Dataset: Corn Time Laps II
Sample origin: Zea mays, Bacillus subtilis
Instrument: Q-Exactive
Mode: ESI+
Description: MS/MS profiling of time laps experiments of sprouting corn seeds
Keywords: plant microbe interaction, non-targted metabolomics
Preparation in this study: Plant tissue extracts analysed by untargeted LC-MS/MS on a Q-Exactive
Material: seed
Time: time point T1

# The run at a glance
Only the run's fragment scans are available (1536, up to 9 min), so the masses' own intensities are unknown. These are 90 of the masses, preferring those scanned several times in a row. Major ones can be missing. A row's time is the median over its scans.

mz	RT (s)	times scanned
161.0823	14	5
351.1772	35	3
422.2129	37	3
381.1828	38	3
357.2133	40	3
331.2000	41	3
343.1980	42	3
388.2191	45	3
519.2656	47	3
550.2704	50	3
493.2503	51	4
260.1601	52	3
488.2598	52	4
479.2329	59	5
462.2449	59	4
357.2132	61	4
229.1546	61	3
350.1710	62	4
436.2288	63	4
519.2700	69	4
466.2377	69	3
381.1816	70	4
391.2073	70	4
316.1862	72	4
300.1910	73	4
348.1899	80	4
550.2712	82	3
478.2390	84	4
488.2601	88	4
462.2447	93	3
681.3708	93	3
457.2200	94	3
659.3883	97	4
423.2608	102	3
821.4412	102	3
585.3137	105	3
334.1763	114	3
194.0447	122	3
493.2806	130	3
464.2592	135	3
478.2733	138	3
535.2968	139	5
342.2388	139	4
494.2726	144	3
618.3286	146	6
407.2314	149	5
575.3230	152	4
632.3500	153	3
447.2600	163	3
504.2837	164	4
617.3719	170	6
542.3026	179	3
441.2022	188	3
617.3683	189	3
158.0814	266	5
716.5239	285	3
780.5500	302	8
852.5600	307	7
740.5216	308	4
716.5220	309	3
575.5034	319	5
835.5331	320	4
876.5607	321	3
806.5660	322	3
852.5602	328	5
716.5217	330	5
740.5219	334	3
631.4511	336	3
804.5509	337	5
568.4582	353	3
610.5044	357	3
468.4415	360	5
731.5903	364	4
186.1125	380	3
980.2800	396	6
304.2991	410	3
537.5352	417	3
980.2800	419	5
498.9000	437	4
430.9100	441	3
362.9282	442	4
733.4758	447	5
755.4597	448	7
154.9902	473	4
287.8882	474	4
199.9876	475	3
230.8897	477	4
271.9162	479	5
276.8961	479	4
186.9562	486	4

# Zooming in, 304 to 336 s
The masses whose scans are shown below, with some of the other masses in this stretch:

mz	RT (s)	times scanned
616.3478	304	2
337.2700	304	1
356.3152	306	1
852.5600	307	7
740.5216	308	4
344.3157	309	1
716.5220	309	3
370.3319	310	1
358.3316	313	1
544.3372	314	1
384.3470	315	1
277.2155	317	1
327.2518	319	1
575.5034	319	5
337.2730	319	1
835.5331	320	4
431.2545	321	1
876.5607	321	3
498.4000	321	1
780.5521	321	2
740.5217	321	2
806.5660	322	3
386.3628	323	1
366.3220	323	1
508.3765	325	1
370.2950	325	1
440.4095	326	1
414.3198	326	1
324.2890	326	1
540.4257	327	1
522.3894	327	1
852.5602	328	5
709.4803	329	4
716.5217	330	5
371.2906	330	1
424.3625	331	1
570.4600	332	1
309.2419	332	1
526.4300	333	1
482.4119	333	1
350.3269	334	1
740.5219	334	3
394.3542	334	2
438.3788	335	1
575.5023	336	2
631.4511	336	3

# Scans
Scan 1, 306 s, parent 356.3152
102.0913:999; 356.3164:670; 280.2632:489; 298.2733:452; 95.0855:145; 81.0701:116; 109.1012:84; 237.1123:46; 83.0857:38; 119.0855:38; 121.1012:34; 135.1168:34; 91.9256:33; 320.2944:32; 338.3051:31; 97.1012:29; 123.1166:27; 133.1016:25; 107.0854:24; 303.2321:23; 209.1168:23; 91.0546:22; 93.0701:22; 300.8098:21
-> Best ion formula, uncertain: C21H42NO3+. Estimated probability 0.88.
Assigned peaks: 81.0701 C6H9+; 95.0855 C7H11+; 102.0913 C5H12NO+; 109.1012 C8H13+; 280.2632 C18H34NO+ (loss of C3H8O2); 298.2733 C18H36NO2+ (loss of C3H6O); 356.3164 C21H42NO3+ (precursor)

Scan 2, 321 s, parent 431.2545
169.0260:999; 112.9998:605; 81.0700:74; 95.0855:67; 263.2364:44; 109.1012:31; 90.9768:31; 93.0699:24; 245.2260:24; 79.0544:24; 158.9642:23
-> The ion is C22H40O6P+. This ion alone may not settle the call. Estimated probability 0.92.
Assigned peaks: 81.0700 C6H9+; 95.0855 C7H11+; 112.9998 CH6O4P+; 169.0260 C4H10O5P+; 263.2364 C18H31O+

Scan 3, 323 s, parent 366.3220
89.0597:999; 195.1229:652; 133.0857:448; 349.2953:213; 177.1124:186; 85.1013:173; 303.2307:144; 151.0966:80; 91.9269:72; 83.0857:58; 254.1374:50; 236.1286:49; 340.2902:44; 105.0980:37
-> Ion C19H44NO5+, likely [M+NH4]+ of C19H40O5; structure open. Estimated probability 0.98. Class: Organooxygen compounds.
Chance of each structure for C19H40O5 [M+NH4]+: 2-[2-[2-(2-undecoxyethoxy)ethoxy]ethoxy]ethanol, CCCCCCCCCCCOCCOCCOCCOCCO, p=0.49; not listed, p=0.51
Assigned peaks: 83.0857 C6H11+; 85.1013 C6H13+; 151.0966 C6H15O4+; 195.1229 C8H19O5+; 349.2953 C19H41O5+ (loss of NH3)

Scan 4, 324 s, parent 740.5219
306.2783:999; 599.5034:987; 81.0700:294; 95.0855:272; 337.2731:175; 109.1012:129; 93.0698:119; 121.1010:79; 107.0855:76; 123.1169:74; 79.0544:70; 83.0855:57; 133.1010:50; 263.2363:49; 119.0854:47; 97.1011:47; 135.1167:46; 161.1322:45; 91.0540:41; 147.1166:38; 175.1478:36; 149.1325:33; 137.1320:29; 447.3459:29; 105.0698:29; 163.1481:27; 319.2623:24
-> Lipid: PE 36:4 (C41H74NO8P, [M+H]+).
Assigned peaks: 79.0544 C6H7+; 81.0700 C6H9+; 83.0855 C6H11+; 91.0540 C7H7+; 93.0698 C7H9+; 95.0855 C7H11+; 97.1011 C7H13+; 107.0855 C8H11+; 109.1012 C8H13+; 119.0854 C9H11+; 121.1010 C9H13+; 123.1169 C9H15+; 133.1010 C10H13+; 135.1167 C10H15+; 161.1322 C12H17+; 263.2363 C18H31O+; 306.2783 C20H36NO+; 337.2731 C21H37O3+; 599.5034 C39H67O4+

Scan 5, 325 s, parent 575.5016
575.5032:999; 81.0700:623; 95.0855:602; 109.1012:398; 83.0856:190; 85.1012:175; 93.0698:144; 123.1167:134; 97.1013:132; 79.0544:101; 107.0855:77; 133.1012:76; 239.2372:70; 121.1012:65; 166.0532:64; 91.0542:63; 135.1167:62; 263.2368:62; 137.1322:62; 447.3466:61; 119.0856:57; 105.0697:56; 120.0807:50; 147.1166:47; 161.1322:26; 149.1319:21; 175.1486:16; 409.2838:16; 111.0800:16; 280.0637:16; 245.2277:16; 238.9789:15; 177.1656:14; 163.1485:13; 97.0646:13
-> Candidate ion formulas, none certain: C37H67O4+ 0.67. Under C37H67O4+: assigned ions: 447.3466 C28H47O4+, 263.2368 C18H31O+, 239.2372 C16H31O+, 161.1322 C12H17+, 147.1166 C11H15+, 137.1322 C10H17+, 135.1167 C10H15+, 133.1012 C10H13+, 123.1167 C9H15+, 121.1012 C9H13+, 119.0856 C9H11+, 109.1012 C8H13+, 107.0855 C8H11+, 105.0697 C8H9+, 97.1013 C7H13+, 95.0855 C7H11+, 93.0698 C7H9+, 91.0542 C7H7+, 85.1012 C6H13+, 83.0856 C6H11+, 81.0700 C6H9+, 79.0544 C6H7+.

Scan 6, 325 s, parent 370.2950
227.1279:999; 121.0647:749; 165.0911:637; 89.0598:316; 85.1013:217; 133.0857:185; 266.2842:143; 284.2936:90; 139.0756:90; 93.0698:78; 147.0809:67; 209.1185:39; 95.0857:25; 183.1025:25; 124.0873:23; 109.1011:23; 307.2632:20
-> Ion C21H40NO4+, likely [M+NH4]+ of C21H36O4; structure open. Estimated probability 0.99. Class: Phenol ethers.
Chance of each structure for C21H36O4 [M+NH4]+: CCCCCCC(C)(C)c1ccc(OCCOCCOCCO)cc1, p=0.29; not listed, p=0.71
Assigned peaks: 85.1013 C6H13+; 93.0698 C7H9+; 121.0647 C8H9O+; 139.0756 C8H11O2+; 147.0809 C10H11O+; 165.0911 C10H13O2+; 227.1279 C12H19O4+; 266.2842 C18H36N+; 284.2936 C18H38NO+ (loss of C3H2O3)

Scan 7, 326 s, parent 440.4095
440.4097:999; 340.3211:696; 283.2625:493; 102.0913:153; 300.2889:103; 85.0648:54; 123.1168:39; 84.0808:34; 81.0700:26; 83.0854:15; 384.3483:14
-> Ion C27H54NO3+, likely [M+H]+ of C27H53NO3; structure open. Estimated probability 0.98. Class: Fatty Acyls.
Chance of each structure for C27H53NO3 [M+H]+: CCCCCCCCCCCCCCCC(=O)OCCN1C(C)(C)CC(O)CC1(C)C (in silico), p=0.20; not listed, p=0.80
Assigned peaks: 84.0808 C5H10N+; 85.0648 C5H9O+; 102.0913 C5H12NO+; 123.1168 C9H15+; 283.2625 C18H35O2+; 300.2889 C18H38NO2+; 340.3211 C21H42NO2+; 440.4097 C27H54NO3+ (precursor)

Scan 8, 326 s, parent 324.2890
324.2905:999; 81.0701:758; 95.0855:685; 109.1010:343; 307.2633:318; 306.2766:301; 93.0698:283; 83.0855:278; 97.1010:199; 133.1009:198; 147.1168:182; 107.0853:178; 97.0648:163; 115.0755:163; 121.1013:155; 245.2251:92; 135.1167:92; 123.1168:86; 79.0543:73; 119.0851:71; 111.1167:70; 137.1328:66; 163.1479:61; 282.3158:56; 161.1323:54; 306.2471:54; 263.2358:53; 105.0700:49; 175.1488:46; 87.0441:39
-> The ion is C20H38NO2+. Estimated probability 1.00.
Assigned peaks: 79.0543 C6H7+; 81.0701 C6H9+; 83.0855 C6H11+; 87.0441 C4H7O2+; 93.0698 C7H9+; 95.0855 C7H11+; 97.0648 C6H9O+; 97.1010 C7H13+; 105.0700 C8H9+; 107.0853 C8H11+; 109.1010 C8H13+; 111.1167 C8H15+; 115.0755 C6H11O2+; 119.0851 C9H11+; 121.1013 C9H13+; 123.1168 C9H15+; 133.1009 C10H13+; 135.1167 C10H15+; 137.1328 C10H17+; 147.1168 C11H15+; 161.1323 C12H17+; 163.1479 C12H19+; 175.1488 C13H19+; 245.2251 C18H29+; 263.2358 C18H31O+ (loss of C2H7NO); 307.2633 C20H35O2+ (loss of NH3); 324.2905 C20H38NO2+ (precursor)

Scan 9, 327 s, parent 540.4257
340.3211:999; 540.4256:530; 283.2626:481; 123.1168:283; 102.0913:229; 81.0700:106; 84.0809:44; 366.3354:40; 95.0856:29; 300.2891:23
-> Ion C31H58NO6+, likely [M+H]+ of C31H57NO6; structure open. Estimated probability 0.96. Class: Fatty Acyls.
Chance of each structure for C31H57NO6 [M+H]+: CCCCCCCCCCCCCCCC(=O)OCCN1C(C)(C)CC(OC(=O)CCC(=O)O)CC1(C)C (in silico), p=0.23; not listed, p=0.77
Assigned peaks: 81.0700 C6H9+; 84.0809 C5H10N+; 102.0913 C5H12NO+; 123.1168 C9H15+; 283.2626 C18H35O2+; 340.3211 C21H42NO2+; 540.4256 C31H58NO6+ (precursor)

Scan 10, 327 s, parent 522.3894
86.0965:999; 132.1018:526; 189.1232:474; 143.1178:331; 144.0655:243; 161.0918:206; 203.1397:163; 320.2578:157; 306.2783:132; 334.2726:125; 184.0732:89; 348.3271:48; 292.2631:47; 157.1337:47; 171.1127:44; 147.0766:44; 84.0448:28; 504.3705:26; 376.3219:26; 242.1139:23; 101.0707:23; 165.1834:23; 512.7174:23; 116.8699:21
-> Ion C29H52N3O5+, likely [M+H]+ of C29H51N3O5; structure open. Estimated probability 0.99.
Assigned peaks: 86.0965 C5H12N+; 132.1018 C6H14NO2+; 143.1178 C7H15N2O+; 144.0655 C6H10NO3+; 147.0766 C5H11N2O3+; 157.1337 C8H17N2O+; 161.0918 C6H13N2O3+; 171.1127 C8H15N2O2+; 189.1232 C8H17N2O3+; 203.1397 C9H19N2O3+; 292.2631 C19H34NO+; 306.2783 C20H36NO+; 320.2578 C20H34NO2+; 348.3271 C23H42NO+

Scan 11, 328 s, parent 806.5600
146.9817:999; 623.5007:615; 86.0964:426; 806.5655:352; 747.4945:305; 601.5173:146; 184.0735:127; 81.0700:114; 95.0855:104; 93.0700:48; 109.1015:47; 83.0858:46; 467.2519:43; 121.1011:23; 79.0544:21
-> Ion C44H82NNaO8P+, likely [M+Na]+ of C44H82NO8P; structure open. Estimated probability 0.82. Class: Glycerophospholipids.
Assigned peaks: 81.0700 C6H9+; 83.0858 C6H11+; 86.0964 C5H12N+; 93.0700 C7H9+; 95.0855 C7H11+; 109.1015 C8H13+; 146.9817 C2H5NaO4P+; 467.2519 C23H41NaO6P+; 747.4945 C41H73NaO8P+ (loss of C3H9N); 806.5655 C44H82NNaO8P+ (precursor)

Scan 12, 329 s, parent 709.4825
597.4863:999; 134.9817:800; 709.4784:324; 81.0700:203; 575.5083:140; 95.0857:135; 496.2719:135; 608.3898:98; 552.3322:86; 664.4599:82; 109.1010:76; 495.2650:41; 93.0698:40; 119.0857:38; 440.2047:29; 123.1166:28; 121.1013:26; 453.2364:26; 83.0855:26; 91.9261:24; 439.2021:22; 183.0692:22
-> The ion is C38H71NaO8P+. A better scan would help confirm this.

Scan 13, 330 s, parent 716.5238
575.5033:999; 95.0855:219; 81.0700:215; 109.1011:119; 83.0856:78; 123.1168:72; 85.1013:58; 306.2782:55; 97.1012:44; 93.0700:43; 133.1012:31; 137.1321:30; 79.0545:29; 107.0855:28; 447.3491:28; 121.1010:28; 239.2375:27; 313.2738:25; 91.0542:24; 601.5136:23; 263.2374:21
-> PE 34:2, C39H74NO8P, [M+H]+; phosphatidylethanolamine by its class-specific fragments.
Assigned peaks: 81.0700 C6H9+; 83.0856 C6H11+; 85.1013 C6H13+; 93.0700 C7H9+; 95.0855 C7H11+; 97.1012 C7H13+; 109.1011 C8H13+; 123.1168 C9H15+; 306.2782 C20H36NO+; 575.5033 C37H67O4+

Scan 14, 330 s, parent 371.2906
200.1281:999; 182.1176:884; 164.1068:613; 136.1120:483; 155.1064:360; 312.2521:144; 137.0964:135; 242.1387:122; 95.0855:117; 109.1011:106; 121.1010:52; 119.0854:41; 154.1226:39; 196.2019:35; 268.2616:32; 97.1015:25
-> The ion is C20H39N2O4+. Estimated probability 1.00. Class: Fatty Acyls.
Assigned peaks: 95.0855 C7H11+; 109.1011 C8H13+; 119.0854 C9H11+; 121.1010 C9H13+; 136.1120 C9H14N+; 137.0964 C9H13O+; 155.1064 C9H15O2+; 164.1068 C10H14NO+; 182.1176 C10H16NO2+; 200.1281 C10H18NO3+; 242.1387 C12H20NO4+; 312.2521 C18H34NO3+ (loss of C2H5NO)

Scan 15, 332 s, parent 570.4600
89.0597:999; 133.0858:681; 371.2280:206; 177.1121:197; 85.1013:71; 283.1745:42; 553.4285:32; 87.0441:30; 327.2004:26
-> Ion C29H64NO9+, likely [M+NH4]+ of C29H60O9; structure open. Estimated probability 0.96. Class: Organooxygen compounds.
Chance of each structure for C29H60O9 [M+NH4]+: CCCCCCCCCCCC(C)OCCOCCOCCOCCOCCOCCOCCOCCO, p=0.26; CCCCCCCCCCCCCOCCOCCOCCOCCOCCOCCOCCOCCO, p=0.14; CCCCCCCCCCC(CC)OCCOCCOCCOCCOCCOCCOCCOCCO (in silico), p=0.04; CCCCCCC(CCCCCC)OCCOCCOCCOCCOCCOCCOCCOCCO (in silico), p=0.03; not listed, p=0.53
Assigned peaks: 85.1013 C6H13+; 89.0597 C4H9O2+; 133.0858 C6H13O3+; 177.1121 C8H17O4+; 283.1745 C12H27O7+; 371.2280 C16H35O9+

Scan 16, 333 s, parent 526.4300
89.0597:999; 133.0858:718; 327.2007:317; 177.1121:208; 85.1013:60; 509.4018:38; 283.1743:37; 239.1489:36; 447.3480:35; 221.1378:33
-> Ion C27H60NO8+, likely [M+NH4]+ of C27H56O8; structure open. Estimated probability 0.99. Class: Organooxygen compounds.
Chance of each structure for C27H56O8 [M+NH4]+: CCCCCCCCCCCCCOCCOCCOCCOCCOCCOCCOCCO, p=0.19; CCCCCCCCCCCC(C)OCCOCCOCCOCCOCCOCCOCCO (in silico), p=0.10; not listed, p=0.71
Assigned peaks: 85.1013 C6H13+; 327.2007 C14H31O8+

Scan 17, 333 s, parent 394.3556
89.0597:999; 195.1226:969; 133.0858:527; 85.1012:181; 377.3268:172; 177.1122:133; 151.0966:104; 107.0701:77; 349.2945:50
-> Ion C21H48NO5+, likely [M+NH4]+ of C21H44O5; structure open. Estimated probability 0.97. Class: Organooxygen compounds.
Chance of each structure for C21H44O5 [M+NH4]+: 2-[2-[2-(2-tridecoxyethoxy)ethoxy]ethoxy]ethanol, CCCCCCCCCCCCCOCCOCCOCCOCCO, p=0.13; 2-[2-[2-(2-tridecan-7-yloxyethoxy)ethoxy]ethoxy]ethanol, CCCCCCC(CCCCCC)OCCOCCOCCOCCO, p=0.06; CCCCCCCCCCCC(C)OCCOCCOCCOCCO (in silico), p=0.04; not listed, p=0.77
Assigned peaks: 85.1012 C6H13+; 107.0701 C4H11O3+; 151.0966 C6H15O4+; 195.1226 C8H19O5+; 349.2945 C19H41O5+ (loss of C2H7N); 377.3268 C21H45O5+ (loss of NH3)

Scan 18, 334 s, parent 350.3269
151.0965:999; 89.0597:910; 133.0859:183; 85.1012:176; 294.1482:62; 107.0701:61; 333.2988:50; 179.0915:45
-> Ion C19H44NO4+, likely [M+NH4]+ of C19H40O4; structure open. Estimated probability 0.93. Class: Organooxygen compounds.
Chance of each structure for C19H40O4 [M+NH4]+: 2-[2-(2-tridecoxyethoxy)ethoxy]ethanol, CCCCCCCCCCCCCOCCOCCOCCO, p=0.50; 2-[2-(2-tridecan-2-yloxyethoxy)ethoxy]ethanol, CCCCCCCCCCCC(C)OCCOCCOCCO, p=0.09; not listed, p=0.41
Assigned peaks: 85.1012 C6H13+; 107.0701 C4H11O3+; 151.0965 C6H15O4+; 333.2988 C19H41O4+ (loss of NH3)

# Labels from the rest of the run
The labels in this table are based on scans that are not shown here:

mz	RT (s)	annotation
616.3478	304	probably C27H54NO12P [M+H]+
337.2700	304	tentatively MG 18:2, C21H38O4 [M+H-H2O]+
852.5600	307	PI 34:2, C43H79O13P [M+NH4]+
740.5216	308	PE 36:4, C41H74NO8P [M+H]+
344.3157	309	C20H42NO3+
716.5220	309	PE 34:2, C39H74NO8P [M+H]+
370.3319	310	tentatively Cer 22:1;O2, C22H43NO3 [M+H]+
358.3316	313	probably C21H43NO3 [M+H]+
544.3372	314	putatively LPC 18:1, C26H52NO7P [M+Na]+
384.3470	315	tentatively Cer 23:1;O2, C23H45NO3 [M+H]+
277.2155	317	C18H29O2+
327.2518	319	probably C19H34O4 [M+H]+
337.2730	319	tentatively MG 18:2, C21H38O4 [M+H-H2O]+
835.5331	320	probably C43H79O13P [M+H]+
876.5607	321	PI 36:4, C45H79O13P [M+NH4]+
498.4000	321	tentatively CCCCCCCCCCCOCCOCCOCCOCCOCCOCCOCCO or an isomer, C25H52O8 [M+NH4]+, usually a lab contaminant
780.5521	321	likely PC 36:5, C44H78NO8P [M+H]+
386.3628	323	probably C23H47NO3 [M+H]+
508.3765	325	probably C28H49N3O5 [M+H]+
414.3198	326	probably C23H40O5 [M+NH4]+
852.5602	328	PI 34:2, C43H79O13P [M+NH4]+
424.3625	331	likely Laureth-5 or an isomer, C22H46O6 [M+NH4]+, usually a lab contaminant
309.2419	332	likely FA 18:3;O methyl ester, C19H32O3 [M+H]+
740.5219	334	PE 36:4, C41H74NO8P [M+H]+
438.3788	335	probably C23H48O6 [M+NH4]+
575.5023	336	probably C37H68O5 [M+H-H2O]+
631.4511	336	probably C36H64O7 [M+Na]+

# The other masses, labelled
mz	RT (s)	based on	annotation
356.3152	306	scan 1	tentatively C21H42NO3+
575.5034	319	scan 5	not assigned
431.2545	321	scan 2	probably C22H40O6P+
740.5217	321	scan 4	PE 36:4, C41H74NO8P [M+H]+
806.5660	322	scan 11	probably C44H82NO8P [M+Na]+
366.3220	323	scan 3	probably C19H40O5 [M+NH4]+
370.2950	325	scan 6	probably C21H36O4 [M+NH4]+
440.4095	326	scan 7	probably C27H53NO3 [M+H]+
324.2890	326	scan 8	C20H38NO2+
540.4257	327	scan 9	probably C31H57NO6 [M+H]+
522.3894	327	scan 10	probably C29H51N3O5 [M+H]+
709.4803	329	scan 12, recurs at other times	probably C38H71NaO8P+ (perhaps background, or a peak's tail)
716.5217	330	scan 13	PE 34:2, C39H74NO8P [M+H]+
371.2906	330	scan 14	C20H39N2O4+
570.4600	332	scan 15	probably C29H60O9 [M+NH4]+
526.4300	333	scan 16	probably C27H56O8 [M+NH4]+
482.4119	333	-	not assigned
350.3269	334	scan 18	probably C19H40O4 [M+NH4]+
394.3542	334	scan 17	probably C21H44O5 [M+NH4]+